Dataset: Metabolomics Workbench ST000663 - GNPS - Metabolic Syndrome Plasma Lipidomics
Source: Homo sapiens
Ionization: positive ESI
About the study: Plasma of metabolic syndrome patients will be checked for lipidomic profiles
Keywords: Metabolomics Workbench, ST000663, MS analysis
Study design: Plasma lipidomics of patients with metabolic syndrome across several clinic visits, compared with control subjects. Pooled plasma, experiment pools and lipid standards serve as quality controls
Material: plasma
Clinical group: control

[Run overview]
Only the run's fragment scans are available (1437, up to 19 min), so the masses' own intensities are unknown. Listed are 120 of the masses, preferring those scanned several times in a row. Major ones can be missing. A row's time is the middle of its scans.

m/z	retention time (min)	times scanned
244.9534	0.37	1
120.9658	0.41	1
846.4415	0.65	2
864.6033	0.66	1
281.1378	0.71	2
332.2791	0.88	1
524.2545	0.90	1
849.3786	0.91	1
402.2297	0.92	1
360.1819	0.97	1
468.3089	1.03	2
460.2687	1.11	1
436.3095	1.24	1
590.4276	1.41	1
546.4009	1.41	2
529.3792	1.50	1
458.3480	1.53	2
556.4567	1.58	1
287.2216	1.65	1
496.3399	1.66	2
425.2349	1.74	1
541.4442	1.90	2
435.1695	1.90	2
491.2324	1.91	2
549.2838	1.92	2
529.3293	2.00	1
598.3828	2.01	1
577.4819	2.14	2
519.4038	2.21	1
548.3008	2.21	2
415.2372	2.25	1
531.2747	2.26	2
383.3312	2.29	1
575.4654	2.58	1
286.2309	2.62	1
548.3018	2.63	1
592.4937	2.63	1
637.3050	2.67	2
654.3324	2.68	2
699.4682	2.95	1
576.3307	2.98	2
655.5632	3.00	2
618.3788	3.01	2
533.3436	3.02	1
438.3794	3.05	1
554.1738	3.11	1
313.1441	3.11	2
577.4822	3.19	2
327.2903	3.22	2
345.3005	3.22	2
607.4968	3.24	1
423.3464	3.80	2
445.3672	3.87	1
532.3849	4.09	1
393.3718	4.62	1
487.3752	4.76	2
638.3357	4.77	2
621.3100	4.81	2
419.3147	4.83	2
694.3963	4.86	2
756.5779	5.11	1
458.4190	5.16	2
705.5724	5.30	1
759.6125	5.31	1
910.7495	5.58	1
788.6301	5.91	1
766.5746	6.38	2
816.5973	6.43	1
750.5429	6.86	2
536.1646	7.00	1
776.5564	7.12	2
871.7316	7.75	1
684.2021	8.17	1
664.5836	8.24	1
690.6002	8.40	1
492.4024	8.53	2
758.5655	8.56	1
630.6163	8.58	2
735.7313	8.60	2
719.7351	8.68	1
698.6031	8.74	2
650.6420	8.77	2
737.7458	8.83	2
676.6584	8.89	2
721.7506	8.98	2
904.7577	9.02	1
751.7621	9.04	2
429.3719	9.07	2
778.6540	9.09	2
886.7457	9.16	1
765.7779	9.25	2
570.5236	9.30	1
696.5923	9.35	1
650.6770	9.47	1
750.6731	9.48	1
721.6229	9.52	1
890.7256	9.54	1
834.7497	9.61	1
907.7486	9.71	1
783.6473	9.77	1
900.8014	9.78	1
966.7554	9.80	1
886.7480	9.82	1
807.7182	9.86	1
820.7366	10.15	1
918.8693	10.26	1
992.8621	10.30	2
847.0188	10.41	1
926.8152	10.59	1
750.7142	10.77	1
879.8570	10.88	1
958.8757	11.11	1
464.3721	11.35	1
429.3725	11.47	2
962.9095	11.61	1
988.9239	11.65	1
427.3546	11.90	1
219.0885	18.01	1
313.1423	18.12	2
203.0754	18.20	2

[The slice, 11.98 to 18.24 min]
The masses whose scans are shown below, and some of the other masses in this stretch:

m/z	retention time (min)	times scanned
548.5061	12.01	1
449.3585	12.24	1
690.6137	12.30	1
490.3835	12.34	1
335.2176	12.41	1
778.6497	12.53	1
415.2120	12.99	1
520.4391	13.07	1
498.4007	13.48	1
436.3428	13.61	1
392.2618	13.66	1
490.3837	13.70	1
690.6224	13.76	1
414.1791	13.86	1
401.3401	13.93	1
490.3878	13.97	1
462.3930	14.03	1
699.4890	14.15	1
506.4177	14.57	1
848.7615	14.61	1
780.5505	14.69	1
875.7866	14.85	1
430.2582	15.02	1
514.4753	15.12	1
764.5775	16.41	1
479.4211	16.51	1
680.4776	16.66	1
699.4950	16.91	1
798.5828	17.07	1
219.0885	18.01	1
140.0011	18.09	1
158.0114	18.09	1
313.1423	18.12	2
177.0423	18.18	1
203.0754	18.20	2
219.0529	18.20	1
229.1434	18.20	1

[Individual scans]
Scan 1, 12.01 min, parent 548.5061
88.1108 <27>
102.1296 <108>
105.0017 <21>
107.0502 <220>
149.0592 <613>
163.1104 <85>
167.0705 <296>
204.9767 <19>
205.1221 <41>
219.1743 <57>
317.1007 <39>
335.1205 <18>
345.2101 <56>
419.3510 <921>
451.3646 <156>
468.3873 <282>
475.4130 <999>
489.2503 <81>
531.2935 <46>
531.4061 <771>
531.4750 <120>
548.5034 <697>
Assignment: Likely Irganox 1076, CCCCCCCCCCCCCCCCCCOC(=O)CCc1cc(C(C)(C)C)c(O)c(C(C)(C)C)c1 or a close isomer (C35H62O3, [M+NH4]+). Likely class: Fatty Acyls.
Fragment ions: 107.0502 = C7H7O+; 149.0592 = C9H9O2+; 167.0705 = C9H11O3+; 205.1221 = C13H17O2+; 219.1743 = C15H23O+; 419.3510 = C27H47O3+; 475.4130 = C31H55O3+ loss of C4H11N; 531.4750 = C35H63O3+ loss of NH3; 548.5034 = C35H66NO3+ precursor
Structure candidates for C35H62O3 [M+NH4]+, most likely first: 0.34 Irganox 1076, CCCCCCCCCCCCCCCCCCOC(=O)CCc1cc(C(C)(C)C)c(O)c(C(C)(C)C)c1; 0.06 octadecyl 3-(2,3-ditert-butyl-4-hydroxyphenyl)propanoate, CCCCCCCCCCCCCCCCCCOC(=O)CCc1ccc(O)c(C(C)(C)C)c1C(C)(C)C; 0.05 CC(C)CCCCCCCCCCCCCCCOC(=O)CCc1cc(C(C)(C)C)c(O)c(C(C)(C)C)c1; 0.05 octadecyl 3-(2,6-ditert-butyl-4-hydroxyphenyl)propanoate, CCCCCCCCCCCCCCCCCCOC(=O)CCc1c(C(C)(C)C)cc(O)cc1C(C)(C)C; 0.04 octadecyl 3-(2,5-ditert-butyl-4-hydroxyphenyl)propanoate, CCCCCCCCCCCCCCCCCCOC(=O)CCc1cc(C(C)(C)C)c(O)cc1C(C)(C)C; 0.46 other

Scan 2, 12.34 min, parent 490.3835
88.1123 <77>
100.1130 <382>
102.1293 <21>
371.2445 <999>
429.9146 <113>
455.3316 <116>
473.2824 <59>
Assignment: Low-mass fragments fit 100.1130 C6H14N+, 88.1123 C5H14N+.

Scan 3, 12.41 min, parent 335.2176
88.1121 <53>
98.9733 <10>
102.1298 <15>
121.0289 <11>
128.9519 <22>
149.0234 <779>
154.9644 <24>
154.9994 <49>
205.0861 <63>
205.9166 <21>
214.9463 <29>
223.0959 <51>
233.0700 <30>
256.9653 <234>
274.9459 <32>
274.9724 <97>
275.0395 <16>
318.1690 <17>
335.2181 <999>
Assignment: Tentative composition C18H32NaO4+. This spectrum alone may not be enough to confirm it.

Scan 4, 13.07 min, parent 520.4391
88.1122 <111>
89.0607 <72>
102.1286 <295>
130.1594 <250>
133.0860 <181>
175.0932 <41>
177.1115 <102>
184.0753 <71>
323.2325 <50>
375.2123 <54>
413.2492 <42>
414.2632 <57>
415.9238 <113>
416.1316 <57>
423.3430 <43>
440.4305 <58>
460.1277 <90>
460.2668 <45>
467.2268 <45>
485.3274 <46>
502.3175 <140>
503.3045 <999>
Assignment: Low-mass fragments fit 130.1594 C8H20N+, 102.1286 C6H16N+, 89.0607 C4H9O2+, 88.1122 C5H14N+.

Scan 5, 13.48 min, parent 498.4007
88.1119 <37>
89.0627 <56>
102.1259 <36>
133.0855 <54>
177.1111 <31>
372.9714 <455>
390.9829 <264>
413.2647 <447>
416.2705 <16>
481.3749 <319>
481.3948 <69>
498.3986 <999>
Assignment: Precursor loses NH3 to 481.3749. Low-mass fragments fit 88.1119 C5H14N+.

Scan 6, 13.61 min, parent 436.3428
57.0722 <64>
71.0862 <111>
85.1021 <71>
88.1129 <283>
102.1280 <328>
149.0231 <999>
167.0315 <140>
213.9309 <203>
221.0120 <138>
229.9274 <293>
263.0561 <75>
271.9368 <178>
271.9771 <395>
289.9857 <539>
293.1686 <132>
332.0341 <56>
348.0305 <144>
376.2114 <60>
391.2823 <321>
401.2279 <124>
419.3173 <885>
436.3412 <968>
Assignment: Tentative composition C26H46NO4+. Likely class: Benzene and substituted derivatives.
Fragment ions: 71.0862 = C5H11+; 85.1021 = C6H13+; 88.1129 = C5H14N+; 102.1280 = C6H16N+; 149.0231 = C8H5O3+; 391.2823 = C24H39O4+ loss of C2H7N; 419.3173 = C26H43O4+ loss of NH3; 436.3412 = C26H46NO4+ precursor
Structure candidates for C26H42O4 [M+NH4]+, most likely first: 0.28 Diisononyl phthalate, CC(C)CCCCCCOC(=O)c1ccccc1C(=O)OCCCCCCC(C)C; 0.09 Dinonyl phthalate, CCCCCCCCCOC(=O)c1ccccc1C(=O)OCCCCCCCCC; 0.07 Octyl decyl phthalate, CCCCCCCCCCOC(=O)c1ccccc1C(=O)OCCCCCCCC; 0.03 2-(15-methylheptadecoxycarbonyl)benzoic acid, CCC(C)CCCCCCCCCCCCCCOC(=O)c1ccccc1C(=O)O; 0.53 other

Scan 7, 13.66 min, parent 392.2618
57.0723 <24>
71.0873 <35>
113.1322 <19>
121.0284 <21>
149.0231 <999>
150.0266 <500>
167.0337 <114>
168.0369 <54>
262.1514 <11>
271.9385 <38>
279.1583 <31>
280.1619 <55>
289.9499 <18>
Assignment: Tentative composition C19H38NO7+. This spectrum alone may not be enough to confirm it.
Fragment ions: 149.0231 = C8H5O3+; 167.0337 = C8H7O4+

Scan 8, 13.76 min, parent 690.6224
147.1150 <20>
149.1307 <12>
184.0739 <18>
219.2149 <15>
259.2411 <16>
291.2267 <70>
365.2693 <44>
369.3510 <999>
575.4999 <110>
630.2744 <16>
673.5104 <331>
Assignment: Tentatively the lipid CE 20:4 (C47H76O2, [M+NH4]+).
Fragment ions: 369.3510 = C27H45+

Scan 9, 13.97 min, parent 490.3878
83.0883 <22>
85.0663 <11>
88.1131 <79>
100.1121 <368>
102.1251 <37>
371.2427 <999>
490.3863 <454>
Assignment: Low-mass fragments fit 100.1121 C6H14N+, 88.1131 C5H14N+.

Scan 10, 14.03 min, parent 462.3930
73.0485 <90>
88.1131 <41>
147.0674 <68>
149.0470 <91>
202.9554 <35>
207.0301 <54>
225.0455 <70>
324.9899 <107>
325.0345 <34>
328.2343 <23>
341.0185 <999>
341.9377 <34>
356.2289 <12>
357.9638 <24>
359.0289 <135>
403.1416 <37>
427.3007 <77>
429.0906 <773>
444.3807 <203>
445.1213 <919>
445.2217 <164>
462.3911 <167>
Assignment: Likely siloxane background ion.

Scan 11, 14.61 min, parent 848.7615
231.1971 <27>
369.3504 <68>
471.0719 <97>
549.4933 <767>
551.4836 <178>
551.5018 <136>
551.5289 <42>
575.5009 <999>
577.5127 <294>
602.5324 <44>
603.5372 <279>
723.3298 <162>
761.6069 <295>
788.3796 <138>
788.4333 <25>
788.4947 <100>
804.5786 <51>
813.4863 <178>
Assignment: Tentative composition C53H102NO6+.

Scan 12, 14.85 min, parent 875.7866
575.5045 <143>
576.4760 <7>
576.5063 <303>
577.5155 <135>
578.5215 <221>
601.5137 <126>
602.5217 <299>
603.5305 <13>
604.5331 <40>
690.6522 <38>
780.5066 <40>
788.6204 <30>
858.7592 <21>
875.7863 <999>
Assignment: Tentative composition C55H104NO6+. The selected precursor is its M+1 isotope peak.

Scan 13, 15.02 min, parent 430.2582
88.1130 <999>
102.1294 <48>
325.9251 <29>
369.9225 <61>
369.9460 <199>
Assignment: Low-mass fragments fit 88.1130 C5H14N+. Tentative formulas, best first: C25H36NO5+ 0.19.

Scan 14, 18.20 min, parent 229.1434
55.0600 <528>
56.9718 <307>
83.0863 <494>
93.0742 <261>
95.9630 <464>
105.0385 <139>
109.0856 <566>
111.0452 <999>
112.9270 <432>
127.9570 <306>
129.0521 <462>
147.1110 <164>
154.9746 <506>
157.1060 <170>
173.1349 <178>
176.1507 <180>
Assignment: Precursor loses C6H10O4 to 83.0863. Low-mass fragments fit 111.0452 C6H7O2+, 83.0863 C6H11+.

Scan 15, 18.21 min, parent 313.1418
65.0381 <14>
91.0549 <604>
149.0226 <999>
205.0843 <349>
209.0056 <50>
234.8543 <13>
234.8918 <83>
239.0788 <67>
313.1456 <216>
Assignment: Likely Benzyl butyl phthalate, CCCCOC(=O)c1ccccc1C(=O)OCc1ccccc1 or a close isomer (C19H20O4, [M+H]+). Likely class: Benzene and substituted derivatives.
Fragment ions: 91.0549 = C7H7+; 149.0226 = C8H5O3+; 313.1456 = C19H21O4+ precursor
Structure candidates for C19H20O4 [M+H]+, most likely first: 0.45 Benzyl butyl phthalate, CCCCOC(=O)c1ccccc1C(=O)OCc1ccccc1; 0.55 other

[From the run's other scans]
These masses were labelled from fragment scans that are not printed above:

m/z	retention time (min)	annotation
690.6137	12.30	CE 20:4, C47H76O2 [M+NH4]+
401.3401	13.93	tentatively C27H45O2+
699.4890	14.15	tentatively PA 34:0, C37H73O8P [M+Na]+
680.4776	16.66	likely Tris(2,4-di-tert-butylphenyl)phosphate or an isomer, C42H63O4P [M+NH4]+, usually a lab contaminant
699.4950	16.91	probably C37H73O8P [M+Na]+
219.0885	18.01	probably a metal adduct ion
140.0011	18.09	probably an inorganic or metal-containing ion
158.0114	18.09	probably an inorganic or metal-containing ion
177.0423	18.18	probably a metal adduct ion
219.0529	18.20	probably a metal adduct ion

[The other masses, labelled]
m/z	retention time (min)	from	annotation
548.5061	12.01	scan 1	likely Irganox 1076 or an isomer, C35H62O3 [M+NH4]+, usually a lab contaminant
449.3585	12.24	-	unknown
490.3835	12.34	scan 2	unknown
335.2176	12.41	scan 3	tentatively C18H32NaO4+
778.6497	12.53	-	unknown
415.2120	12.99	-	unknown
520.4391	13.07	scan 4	unknown
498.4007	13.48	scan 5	unknown
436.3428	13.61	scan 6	tentatively C26H46NO4+
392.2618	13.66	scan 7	tentatively C19H38NO7+
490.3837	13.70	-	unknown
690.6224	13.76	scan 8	tentatively CE 20:4, C47H76O2 [M+NH4]+
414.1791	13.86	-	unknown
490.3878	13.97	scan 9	unknown
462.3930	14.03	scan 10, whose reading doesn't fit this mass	unknown
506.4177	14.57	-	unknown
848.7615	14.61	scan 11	tentatively C53H102NO6+
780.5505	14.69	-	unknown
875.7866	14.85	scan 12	perhaps an isotope peak of C55H104NO6+
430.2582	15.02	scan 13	unknown
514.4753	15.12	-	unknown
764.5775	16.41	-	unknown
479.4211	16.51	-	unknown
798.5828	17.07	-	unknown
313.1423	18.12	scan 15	likely Benzyl butyl phthalate or an isomer, C19H20O4 [M+H]+, usually a lab contaminant
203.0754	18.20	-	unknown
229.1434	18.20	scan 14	unknown